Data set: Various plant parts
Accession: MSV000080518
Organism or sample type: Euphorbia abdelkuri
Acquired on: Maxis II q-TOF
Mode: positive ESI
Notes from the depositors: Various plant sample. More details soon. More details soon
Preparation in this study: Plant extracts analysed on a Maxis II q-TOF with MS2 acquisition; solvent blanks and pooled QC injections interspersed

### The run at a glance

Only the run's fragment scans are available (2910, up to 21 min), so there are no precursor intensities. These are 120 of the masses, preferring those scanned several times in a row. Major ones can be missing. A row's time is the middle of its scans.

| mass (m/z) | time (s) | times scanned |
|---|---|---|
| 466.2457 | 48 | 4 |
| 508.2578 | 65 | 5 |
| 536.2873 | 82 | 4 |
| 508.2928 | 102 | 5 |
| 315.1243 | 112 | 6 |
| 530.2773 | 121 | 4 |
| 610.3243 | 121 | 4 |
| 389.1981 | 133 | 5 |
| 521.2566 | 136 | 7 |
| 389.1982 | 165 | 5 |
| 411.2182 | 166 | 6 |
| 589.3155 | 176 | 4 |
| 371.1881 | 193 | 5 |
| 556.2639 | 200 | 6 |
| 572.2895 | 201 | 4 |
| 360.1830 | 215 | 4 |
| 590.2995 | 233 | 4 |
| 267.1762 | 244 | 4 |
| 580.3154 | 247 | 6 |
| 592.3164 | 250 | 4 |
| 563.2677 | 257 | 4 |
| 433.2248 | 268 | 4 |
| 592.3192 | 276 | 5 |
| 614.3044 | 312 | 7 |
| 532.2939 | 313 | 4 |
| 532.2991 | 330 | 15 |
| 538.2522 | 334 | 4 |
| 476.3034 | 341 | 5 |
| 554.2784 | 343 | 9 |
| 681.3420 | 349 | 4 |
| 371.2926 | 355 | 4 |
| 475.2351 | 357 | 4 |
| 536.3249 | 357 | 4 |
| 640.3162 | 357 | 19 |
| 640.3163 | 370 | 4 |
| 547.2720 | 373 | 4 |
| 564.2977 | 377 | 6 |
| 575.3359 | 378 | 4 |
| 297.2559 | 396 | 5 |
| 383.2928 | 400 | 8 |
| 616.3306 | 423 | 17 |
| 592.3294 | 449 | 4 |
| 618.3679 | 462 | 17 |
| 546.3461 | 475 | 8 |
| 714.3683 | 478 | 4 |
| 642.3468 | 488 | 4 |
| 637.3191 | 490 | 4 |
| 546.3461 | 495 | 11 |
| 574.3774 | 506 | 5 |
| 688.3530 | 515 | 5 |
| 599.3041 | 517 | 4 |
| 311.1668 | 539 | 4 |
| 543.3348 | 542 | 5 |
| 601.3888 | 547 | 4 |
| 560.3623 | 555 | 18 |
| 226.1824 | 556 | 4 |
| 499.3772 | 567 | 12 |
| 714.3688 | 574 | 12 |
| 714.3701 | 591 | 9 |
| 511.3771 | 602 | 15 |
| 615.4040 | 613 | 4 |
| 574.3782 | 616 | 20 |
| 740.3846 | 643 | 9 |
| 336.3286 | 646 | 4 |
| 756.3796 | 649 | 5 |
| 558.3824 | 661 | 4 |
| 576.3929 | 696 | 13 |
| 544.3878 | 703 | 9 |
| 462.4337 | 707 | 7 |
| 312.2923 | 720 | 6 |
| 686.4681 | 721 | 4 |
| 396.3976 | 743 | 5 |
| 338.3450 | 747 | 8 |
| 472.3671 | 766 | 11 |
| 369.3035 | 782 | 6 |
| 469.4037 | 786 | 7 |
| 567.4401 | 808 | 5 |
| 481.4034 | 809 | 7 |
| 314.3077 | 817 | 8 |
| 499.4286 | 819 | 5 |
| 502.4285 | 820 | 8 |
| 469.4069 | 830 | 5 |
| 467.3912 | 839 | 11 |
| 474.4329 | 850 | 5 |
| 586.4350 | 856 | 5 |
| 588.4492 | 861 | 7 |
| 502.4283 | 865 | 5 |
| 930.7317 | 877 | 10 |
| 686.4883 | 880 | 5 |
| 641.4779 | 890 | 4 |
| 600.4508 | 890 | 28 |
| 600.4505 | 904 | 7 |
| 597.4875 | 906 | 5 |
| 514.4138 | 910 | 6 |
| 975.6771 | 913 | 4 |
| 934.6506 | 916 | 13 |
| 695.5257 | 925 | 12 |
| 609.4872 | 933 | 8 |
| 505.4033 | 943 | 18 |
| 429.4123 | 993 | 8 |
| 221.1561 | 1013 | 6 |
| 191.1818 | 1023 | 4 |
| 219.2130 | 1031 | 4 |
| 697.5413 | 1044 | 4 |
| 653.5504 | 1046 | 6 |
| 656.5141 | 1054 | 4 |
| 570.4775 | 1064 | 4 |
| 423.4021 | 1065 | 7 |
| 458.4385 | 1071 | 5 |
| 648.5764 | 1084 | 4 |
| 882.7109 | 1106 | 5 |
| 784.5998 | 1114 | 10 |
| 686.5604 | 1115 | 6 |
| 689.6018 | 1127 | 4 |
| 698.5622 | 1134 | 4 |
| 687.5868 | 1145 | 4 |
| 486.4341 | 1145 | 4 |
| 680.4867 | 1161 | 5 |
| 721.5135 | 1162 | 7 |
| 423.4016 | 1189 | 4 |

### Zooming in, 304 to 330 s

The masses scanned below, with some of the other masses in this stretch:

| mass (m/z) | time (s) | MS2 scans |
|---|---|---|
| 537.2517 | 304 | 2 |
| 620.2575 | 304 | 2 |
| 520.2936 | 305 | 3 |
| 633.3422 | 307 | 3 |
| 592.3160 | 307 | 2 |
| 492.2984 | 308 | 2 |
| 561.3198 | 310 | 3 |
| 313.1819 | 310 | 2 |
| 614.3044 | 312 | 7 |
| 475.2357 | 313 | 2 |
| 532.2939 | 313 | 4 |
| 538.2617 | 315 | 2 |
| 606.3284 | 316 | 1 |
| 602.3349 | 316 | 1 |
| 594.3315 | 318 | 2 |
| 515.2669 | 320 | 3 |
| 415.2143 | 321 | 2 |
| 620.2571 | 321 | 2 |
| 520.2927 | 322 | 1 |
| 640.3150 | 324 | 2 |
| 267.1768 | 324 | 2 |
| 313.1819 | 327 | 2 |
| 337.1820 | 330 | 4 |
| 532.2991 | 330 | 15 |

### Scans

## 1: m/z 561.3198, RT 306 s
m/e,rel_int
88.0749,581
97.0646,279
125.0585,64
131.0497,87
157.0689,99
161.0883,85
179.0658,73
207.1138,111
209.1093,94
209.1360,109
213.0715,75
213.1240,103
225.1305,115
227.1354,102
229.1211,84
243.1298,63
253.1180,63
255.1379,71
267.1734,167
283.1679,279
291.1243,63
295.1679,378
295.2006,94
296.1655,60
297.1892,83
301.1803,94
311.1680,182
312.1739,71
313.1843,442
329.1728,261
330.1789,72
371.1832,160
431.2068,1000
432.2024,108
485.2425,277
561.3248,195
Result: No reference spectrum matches. Formula: undetermined. Low-mass fragments fit 88.0749 C4H10NO+.

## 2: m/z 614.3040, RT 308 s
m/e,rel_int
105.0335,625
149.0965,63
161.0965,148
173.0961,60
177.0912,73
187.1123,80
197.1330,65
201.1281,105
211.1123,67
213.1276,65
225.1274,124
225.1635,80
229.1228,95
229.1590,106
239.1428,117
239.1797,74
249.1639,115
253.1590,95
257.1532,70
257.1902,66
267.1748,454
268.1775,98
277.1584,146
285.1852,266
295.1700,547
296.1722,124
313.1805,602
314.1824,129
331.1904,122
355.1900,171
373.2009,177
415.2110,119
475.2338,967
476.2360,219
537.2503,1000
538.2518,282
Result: C33H44NO10+; most likely C33H40O10 as [M+NH4]+. No structure assigned. Estimated probability 0.92.
Annotated peaks: 105.0335: C7H5O+ | 149.0965: C10H13O+ | 161.0965: C11H13O+ | 173.0961: C12H13O+ | 177.0912: C11H13O2+ | 187.1123: C13H15O+ | 197.1330: C15H17+ | 201.1281: C14H17O+ | 211.1123: C15H15O+ | 213.1276: C15H17O+ | 225.1274: C16H17O+ | 225.1635: C17H21+ | 229.1228: C15H17O2+ | 229.1590: C16H21O+ | 239.1428: C17H19O+ | 239.1797: C18H23+ | 249.1639: C19H21+ | 253.1590: C18H21O+ | 257.1532: C17H21O2+ | 257.1902: C18H25O+ | 267.1748: C19H23O+ | 277.1584: C20H21O+ | 285.1852: C19H25O2+ | 313.1805: C20H25O3+ | 331.1904: C20H27O4+ | 355.1900: C22H27O4+ | 373.2009: C22H29O5+ | 415.2110: C24H31O6+ (C9H13NO4 lost) | 475.2338: C26H35O8+ (C7H9NO2 lost) | 537.2503: C31H37O8+ (C2H7NO2 lost)

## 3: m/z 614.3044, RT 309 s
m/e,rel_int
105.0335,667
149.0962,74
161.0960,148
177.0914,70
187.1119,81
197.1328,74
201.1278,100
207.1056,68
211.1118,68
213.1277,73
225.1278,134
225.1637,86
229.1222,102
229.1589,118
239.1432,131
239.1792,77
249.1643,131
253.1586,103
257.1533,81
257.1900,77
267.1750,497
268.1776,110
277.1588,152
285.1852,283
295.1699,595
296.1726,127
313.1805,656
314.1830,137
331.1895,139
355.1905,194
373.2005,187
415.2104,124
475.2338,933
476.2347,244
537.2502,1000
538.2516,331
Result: C33H44NO10+; most likely C33H40O10 as [M+NH4]+. No structure assigned. Estimated probability 0.92.
Annotated peaks: 105.0335: C7H5O+ | 149.0962: C10H13O+ | 161.0960: C11H13O+ | 177.0914: C11H13O2+ | 187.1119: C13H15O+ | 197.1328: C15H17+ | 201.1278: C14H17O+ | 211.1118: C15H15O+ | 213.1277: C15H17O+ | 225.1278: C16H17O+ | 225.1637: C17H21+ | 229.1222: C15H17O2+ | 229.1589: C16H21O+ | 239.1432: C17H19O+ | 239.1792: C18H23+ | 249.1643: C19H21+ | 253.1586: C18H21O+ | 257.1533: C17H21O2+ | 257.1900: C18H25O+ | 267.1750: C19H23O+ | 277.1588: C20H21O+ | 285.1852: C19H25O2+ | 313.1805: C20H25O3+ | 331.1895: C20H27O4+ | 355.1905: C22H27O4+ | 373.2005: C22H29O5+ | 415.2104: C24H31O6+ (C9H13NO4 lost) | 475.2338: C26H35O8+ (C7H9NO2 lost) | 537.2502: C31H37O8+ (C2H7NO2 lost)

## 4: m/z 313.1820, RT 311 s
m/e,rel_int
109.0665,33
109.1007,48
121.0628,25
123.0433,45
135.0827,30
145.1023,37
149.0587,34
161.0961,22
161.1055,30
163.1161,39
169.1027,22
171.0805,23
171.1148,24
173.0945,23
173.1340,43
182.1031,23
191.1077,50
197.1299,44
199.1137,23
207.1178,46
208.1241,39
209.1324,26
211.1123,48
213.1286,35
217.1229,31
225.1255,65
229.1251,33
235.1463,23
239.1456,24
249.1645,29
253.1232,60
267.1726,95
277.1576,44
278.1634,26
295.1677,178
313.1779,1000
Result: C20H25O3+; most likely C20H24O3 as [M+H]+. No structure assigned. Estimated probability 0.72.
Annotated peaks: 109.1007: C8H13+ | 121.0628: C8H9O+ (C12H16O2 lost) | 123.0433: C7H7O2+ (C13H18O lost) | 145.1023: C11H13+ (C9H12O3 lost) | 149.0587: C9H9O2+ (C11H16O lost) | 161.0961: C11H13O+ (C9H12O2 lost) | 169.1027: C13H13+ (C7H12O3 lost) | 171.0805: C12H11O+ (C8H14O2 lost) | 171.1148: C13H15+ (C7H10O3 lost) | 173.0945: C12H13O+ (C8H12O2 lost) | 173.1340: C13H17+ (C7H8O3 lost) | 191.1077: C12H15O2+ (C8H10O lost) | 197.1299: C15H17+ (C5H8O3 lost) | 207.1178: C16H15+ (C4H10O3 lost) | 209.1324: C16H17+ (C4H8O3 lost) | 211.1123: C15H15O+ (C5H10O2 lost) | 213.1286: C15H17O+ (C5H8O2 lost) | 217.1229: C14H17O2+ (C6H8O lost) | 225.1255: C16H17O+ (C4H8O2 lost) | 235.1463: C18H19+ (C2H6O3 lost) | 249.1645: C19H21+ (CH2O2 + H2O lost) | 253.1232: C17H17O2+ (C3H8O lost) | 267.1726: C19H23O+ (CH2O2 lost) | 277.1576: C20H21O+ (2 H2O lost) | 313.1779: C20H25O3+ (precursor)

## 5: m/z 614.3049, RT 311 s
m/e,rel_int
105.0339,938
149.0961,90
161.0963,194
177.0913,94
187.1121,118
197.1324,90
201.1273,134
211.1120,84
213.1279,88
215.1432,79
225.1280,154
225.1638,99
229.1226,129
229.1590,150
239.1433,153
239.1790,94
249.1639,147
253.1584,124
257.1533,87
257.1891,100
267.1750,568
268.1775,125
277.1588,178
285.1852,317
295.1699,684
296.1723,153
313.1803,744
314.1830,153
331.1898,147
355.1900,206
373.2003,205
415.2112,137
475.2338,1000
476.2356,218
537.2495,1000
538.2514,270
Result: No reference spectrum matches. Candidate ion formulas, none certain: C30H49NO10P+, score 0.09.

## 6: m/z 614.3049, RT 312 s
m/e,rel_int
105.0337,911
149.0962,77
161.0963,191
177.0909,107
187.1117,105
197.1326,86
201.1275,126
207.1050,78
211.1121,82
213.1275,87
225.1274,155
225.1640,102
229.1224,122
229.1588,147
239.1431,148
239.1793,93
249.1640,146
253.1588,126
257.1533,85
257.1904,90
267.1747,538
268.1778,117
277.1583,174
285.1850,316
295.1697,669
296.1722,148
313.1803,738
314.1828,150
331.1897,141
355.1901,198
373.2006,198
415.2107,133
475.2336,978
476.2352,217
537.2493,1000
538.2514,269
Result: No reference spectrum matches. Candidate ion formulas, none certain: C30H49NO10P+, score 0.08.

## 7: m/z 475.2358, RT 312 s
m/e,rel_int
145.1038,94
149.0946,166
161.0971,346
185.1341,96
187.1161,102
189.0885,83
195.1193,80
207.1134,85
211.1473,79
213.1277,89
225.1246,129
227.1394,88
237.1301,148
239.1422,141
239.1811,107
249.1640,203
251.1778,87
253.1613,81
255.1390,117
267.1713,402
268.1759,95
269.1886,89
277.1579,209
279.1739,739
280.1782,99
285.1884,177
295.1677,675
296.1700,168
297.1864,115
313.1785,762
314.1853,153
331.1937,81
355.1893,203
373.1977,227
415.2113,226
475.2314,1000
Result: Best ion formula, uncertain: C26H35O8+. This scan alone may not settle the call. Estimated probability 0.78.
Annotated peaks: 149.0946: C10H13O+ | 161.0971: C11H13O+ | 185.1341: C14H17+ | 189.0885: C12H13O2+ | 211.1473: C16H19+ | 213.1277: C15H17O+ | 225.1246: C16H17O+ | 237.1301: C10H21O6+ | 239.1422: C17H19O+ | 239.1811: C18H23+ | 249.1640: C19H21+ | 251.1778: C19H23+ | 253.1613: C11H25O6+ | 255.1390: C17H19O2+ | 267.1713: C19H23O+ | 269.1886: C19H25O+ | 277.1579: C20H21O+ (C6H14O7 lost) | 279.1739: C20H23O+ (C6H12O7 lost) | 297.1864: C20H25O2+ (C6H10O6 lost) | 313.1785: C20H25O3+ (C6H10O5 lost) | 355.1893: C22H27O4+ (C4H8O4 lost) | 373.1977: C22H29O5+ (C4H6O3 lost) | 415.2113: C24H31O6+ (C2H4O2 lost) | 475.2314: C26H35O8+ (precursor)

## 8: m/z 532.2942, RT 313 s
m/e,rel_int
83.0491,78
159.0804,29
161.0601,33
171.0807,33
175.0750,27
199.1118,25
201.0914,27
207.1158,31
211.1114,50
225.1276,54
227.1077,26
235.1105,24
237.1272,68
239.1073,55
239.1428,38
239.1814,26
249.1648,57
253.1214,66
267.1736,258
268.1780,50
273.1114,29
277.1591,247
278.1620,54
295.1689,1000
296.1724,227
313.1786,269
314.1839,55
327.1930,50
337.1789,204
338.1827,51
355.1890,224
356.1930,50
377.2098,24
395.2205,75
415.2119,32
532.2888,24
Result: C29H42NO8+; most likely C29H38O8 as [M+NH4]+. No structure assigned. This scan alone may not settle the call. Estimated probability 0.87.
Annotated peaks: 83.0491: C5H7O+ | 211.1114: C15H15O+ | 225.1276: C16H17O+ | 237.1272: C17H17O+ | 239.1073: C16H15O2+ | 249.1648: C19H21+ | 253.1214: C17H17O2+ | 267.1736: C19H23O+ | 277.1591: C20H21O+ | 313.1786: C20H25O3+ | 327.1930: C21H27O3+ | 337.1789: C22H25O3+ (C7H17NO5 lost) | 355.1890: C22H27O4+ (C7H15NO4 lost) | 395.2205: C25H31O4+ (C4H11NO4 lost) | 532.2888: C29H42NO8+ (precursor)

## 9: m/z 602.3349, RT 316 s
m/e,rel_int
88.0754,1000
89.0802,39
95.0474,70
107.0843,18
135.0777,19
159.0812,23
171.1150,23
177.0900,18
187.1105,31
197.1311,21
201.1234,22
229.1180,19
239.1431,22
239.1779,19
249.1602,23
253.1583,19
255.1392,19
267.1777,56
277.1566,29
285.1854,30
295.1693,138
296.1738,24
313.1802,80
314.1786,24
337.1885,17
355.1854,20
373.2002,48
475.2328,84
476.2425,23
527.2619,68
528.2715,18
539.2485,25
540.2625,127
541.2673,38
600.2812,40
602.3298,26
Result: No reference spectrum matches. Candidate ion formulas, none certain: C33H48NO9+, score 0.19. Low-mass fragments fit 88.0754 C4H10NO+.

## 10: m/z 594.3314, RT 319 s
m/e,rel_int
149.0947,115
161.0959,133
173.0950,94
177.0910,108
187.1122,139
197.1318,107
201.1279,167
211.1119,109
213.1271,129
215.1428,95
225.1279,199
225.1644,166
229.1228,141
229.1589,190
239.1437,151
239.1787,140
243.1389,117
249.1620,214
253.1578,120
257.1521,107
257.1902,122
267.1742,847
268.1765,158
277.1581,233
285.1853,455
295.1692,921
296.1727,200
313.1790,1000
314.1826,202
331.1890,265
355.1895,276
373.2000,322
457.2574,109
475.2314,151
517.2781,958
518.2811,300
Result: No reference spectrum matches. Candidate ion formulas, none certain: C31H48NO10+, score 0.08.

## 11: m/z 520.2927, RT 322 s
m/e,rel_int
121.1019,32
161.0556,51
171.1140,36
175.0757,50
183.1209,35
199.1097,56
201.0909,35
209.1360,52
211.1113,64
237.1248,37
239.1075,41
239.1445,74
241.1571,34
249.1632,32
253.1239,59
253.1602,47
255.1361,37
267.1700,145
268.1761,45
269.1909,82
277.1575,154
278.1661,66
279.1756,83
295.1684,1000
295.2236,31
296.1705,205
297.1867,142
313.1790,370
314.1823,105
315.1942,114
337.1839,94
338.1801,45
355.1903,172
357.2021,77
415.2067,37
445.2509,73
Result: C28H42NO8+; most likely C28H38O8 as [M+NH4]+. No structure assigned. Estimated probability 0.79.
Annotated peaks: 175.0757: C11H11O2+ | 199.1097: C14H15O+ | 209.1360: C9H21O5+ | 211.1113: C15H15O+ | 239.1075: C16H15O2+ | 239.1445: C17H19O+ | 253.1239: C17H17O2+ | 253.1602: C18H21O+ | 269.1909: C19H25O+ | 277.1575: C20H21O+ | 279.1756: C20H23O+ | 313.1790: C20H25O3+ | 315.1942: C20H27O3+ | 337.1839: C15H29O8+ (C13H13N lost) | 338.1801: C14H28NO8+ (C14H14 lost) | 355.1903: C22H27O4+ (C6H15NO4 lost) | 357.2021: C22H29O4+ (C6H13NO4 lost)

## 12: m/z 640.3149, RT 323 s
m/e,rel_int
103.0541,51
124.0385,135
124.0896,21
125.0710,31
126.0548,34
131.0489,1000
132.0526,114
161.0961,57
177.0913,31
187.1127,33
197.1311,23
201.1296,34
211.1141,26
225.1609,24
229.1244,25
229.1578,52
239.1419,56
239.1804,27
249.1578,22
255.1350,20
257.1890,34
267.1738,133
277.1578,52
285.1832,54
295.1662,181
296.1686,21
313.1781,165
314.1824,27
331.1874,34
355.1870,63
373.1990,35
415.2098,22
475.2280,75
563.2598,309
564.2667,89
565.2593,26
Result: C35H46NO10+; most likely C35H42O10 as [M+NH4]+. No structure assigned. This scan alone may not settle the call. Estimated probability 0.91.
Annotated peaks: 103.0541: C8H7+ | 131.0489: C9H7O+ | 161.0961: C11H13O+ | 229.1578: C16H21O+ | 239.1419: C17H19O+ | 267.1738: C19H23O+ | 277.1578: C20H21O+ | 285.1832: C19H25O2+ | 313.1781: C20H25O3+ | 355.1870: C22H27O4+ | 563.2598: C33H39O8+ (C2H7NO2 lost)

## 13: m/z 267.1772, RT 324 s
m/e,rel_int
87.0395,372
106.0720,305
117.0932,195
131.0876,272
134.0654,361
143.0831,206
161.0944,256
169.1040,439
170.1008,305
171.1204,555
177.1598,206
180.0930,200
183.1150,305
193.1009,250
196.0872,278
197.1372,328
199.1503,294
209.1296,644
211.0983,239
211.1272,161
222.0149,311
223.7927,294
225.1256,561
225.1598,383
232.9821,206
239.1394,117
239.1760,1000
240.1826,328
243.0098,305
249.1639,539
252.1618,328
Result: Best ion formula, uncertain: C19H23O+. This scan alone may not settle the call.

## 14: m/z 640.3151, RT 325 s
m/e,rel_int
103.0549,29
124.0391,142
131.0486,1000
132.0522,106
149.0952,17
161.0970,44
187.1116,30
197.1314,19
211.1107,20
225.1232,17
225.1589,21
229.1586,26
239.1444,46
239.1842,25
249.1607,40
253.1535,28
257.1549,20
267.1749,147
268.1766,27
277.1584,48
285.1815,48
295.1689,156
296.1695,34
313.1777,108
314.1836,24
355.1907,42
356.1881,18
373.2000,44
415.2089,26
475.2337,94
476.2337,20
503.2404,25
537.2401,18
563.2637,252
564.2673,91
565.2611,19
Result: C35H46NO10+; most likely C35H42O10 as [M+NH4]+. No structure assigned. Estimated probability 0.96.
Annotated peaks: 131.0486: C9H7O+ | 161.0970: C11H13O+ | 239.1444: C17H19O+ | 249.1607: C19H21+ | 267.1749: C19H23O+ | 277.1584: C20H21O+ | 285.1815: C19H25O2+ | 313.1777: C20H25O3+ | 355.1907: C22H27O4+ | 373.2000: C22H29O5+ | 475.2337: C26H35O8+ (C9H11NO2 lost) | 563.2637: C33H39O8+ (C2H7NO2 lost)

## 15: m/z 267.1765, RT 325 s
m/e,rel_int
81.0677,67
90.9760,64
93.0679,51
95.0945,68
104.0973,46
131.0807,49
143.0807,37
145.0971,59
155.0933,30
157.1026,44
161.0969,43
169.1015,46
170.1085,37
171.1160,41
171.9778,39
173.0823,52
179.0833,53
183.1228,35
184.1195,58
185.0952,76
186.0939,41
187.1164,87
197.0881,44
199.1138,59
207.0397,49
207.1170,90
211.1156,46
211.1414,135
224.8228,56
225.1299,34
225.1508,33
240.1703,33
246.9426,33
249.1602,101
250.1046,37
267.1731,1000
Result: Best ion formula, uncertain: C19H23O+. This scan alone may not settle the call.

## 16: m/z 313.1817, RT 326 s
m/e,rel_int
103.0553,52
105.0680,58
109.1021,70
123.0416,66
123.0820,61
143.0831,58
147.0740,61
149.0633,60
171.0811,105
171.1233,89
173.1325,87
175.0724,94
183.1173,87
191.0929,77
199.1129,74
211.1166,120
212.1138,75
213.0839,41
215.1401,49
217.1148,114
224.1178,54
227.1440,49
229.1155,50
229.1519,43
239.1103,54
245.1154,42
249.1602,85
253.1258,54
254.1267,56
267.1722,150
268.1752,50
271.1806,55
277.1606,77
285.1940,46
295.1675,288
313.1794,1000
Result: Best ion formula, uncertain: C20H25O3+.

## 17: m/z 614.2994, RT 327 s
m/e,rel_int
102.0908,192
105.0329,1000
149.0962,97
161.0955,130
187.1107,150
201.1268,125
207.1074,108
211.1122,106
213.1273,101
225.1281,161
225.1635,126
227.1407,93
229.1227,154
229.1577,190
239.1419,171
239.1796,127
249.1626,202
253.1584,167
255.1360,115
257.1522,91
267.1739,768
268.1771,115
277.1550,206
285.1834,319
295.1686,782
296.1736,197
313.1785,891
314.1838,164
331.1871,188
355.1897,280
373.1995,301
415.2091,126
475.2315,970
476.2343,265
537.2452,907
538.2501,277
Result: C33H44NO10+; most likely C33H40O10 as [M+NH4]+. No structure assigned. Estimated probability 0.92. Class: Prenol lipids.
Annotated peaks: 105.0329: C7H5O+ | 149.0962: C10H13O+ | 161.0955: C11H13O+ | 187.1107: C13H15O+ | 201.1268: C14H17O+ | 211.1122: C15H15O+ | 213.1273: C15H17O+ | 225.1281: C16H17O+ | 225.1635: C17H21+ | 227.1407: C16H19O+ | 229.1227: C15H17O2+ | 229.1577: C16H21O+ | 239.1419: C17H19O+ | 239.1796: C18H23+ | 249.1626: C19H21+ | 253.1584: C18H21O+ | 255.1360: C17H19O2+ | 257.1522: C17H21O2+ | 267.1739: C19H23O+ | 277.1550: C20H21O+ | 285.1834: C19H25O2+ | 313.1785: C20H25O3+ | 331.1871: C20H27O4+ | 355.1897: C22H27O4+ | 373.1995: C22H29O5+ | 415.2091: C24H31O6+ (C9H13NO4 lost) | 475.2315: C26H35O8+ (C7H9NO2 lost) | 537.2452: C31H37O8+ (C2H7NO2 lost)

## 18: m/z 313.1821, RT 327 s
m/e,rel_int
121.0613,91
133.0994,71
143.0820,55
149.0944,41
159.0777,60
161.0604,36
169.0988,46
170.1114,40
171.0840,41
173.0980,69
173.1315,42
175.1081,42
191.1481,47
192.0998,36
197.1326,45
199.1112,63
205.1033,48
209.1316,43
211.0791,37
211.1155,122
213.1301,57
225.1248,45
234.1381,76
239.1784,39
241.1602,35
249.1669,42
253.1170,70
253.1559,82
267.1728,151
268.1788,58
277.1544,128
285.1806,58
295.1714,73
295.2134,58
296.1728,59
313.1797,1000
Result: Best ion formula, uncertain: C20H25O3+.

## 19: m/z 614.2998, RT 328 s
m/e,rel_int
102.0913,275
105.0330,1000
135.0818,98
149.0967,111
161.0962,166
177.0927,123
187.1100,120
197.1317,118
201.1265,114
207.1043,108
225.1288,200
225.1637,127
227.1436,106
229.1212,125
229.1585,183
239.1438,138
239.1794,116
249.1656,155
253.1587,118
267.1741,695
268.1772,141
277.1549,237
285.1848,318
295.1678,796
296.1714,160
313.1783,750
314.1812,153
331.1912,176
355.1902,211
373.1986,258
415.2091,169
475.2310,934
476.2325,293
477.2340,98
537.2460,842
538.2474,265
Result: Composition C33H44NO10+; not identified further. Estimated probability 0.92. Class: Prenol lipids.
Annotated peaks: 105.0330: C7H5O+ | 135.0818: C9H11O+ | 149.0967: C10H13O+ | 161.0962: C11H13O+ | 177.0927: C11H13O2+ | 187.1100: C13H15O+ | 197.1317: C15H17+ | 201.1265: C14H17O+ | 225.1288: C16H17O+ | 225.1637: C17H21+ | 227.1436: C16H19O+ | 229.1212: C15H17O2+ | 229.1585: C16H21O+ | 239.1438: C17H19O+ | 239.1794: C18H23+ | 249.1656: C19H21+ | 253.1587: C18H21O+ | 267.1741: C19H23O+ | 277.1549: C20H21O+ | 285.1848: C19H25O2+ | 313.1783: C20H25O3+ | 331.1912: C20H27O4+ | 355.1902: C22H27O4+ | 373.1986: C22H29O5+ | 415.2091: C24H31O6+ (C9H13NO4 lost) | 475.2310: C26H35O8+ (C7H9NO2 lost) | 537.2460: C31H37O8+ (C2H7NO2 lost)

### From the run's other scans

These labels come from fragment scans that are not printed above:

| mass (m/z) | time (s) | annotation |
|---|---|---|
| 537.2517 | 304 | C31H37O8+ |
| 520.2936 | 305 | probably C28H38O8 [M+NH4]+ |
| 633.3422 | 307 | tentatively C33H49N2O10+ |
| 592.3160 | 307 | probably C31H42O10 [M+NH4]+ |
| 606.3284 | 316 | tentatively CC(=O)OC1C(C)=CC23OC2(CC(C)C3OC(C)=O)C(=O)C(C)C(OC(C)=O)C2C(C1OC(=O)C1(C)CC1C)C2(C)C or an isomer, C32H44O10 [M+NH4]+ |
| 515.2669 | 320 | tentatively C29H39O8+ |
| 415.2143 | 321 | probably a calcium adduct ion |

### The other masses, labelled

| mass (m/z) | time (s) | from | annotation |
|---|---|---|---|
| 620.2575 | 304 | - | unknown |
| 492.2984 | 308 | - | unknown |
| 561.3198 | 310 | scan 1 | unknown |
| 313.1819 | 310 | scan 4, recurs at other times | probably C20H24O3 [M+H]+ (perhaps background, or a peak's tail) |
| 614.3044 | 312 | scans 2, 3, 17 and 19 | probably C33H40O10 [M+NH4]+ |
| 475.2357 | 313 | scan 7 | tentatively C26H35O8+ |
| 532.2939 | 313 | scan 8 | probably C29H38O8 [M+NH4]+ |
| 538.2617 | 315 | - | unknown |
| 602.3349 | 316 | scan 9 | unknown |
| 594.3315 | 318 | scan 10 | unknown |
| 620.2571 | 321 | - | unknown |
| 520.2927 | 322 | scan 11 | probably C28H38O8 [M+NH4]+ |
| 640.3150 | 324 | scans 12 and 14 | probably C35H42O10 [M+NH4]+ |
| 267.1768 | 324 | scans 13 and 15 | tentatively C19H23O+ |
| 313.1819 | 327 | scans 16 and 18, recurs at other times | tentatively C20H25O3+ (perhaps background, or a peak's tail) |
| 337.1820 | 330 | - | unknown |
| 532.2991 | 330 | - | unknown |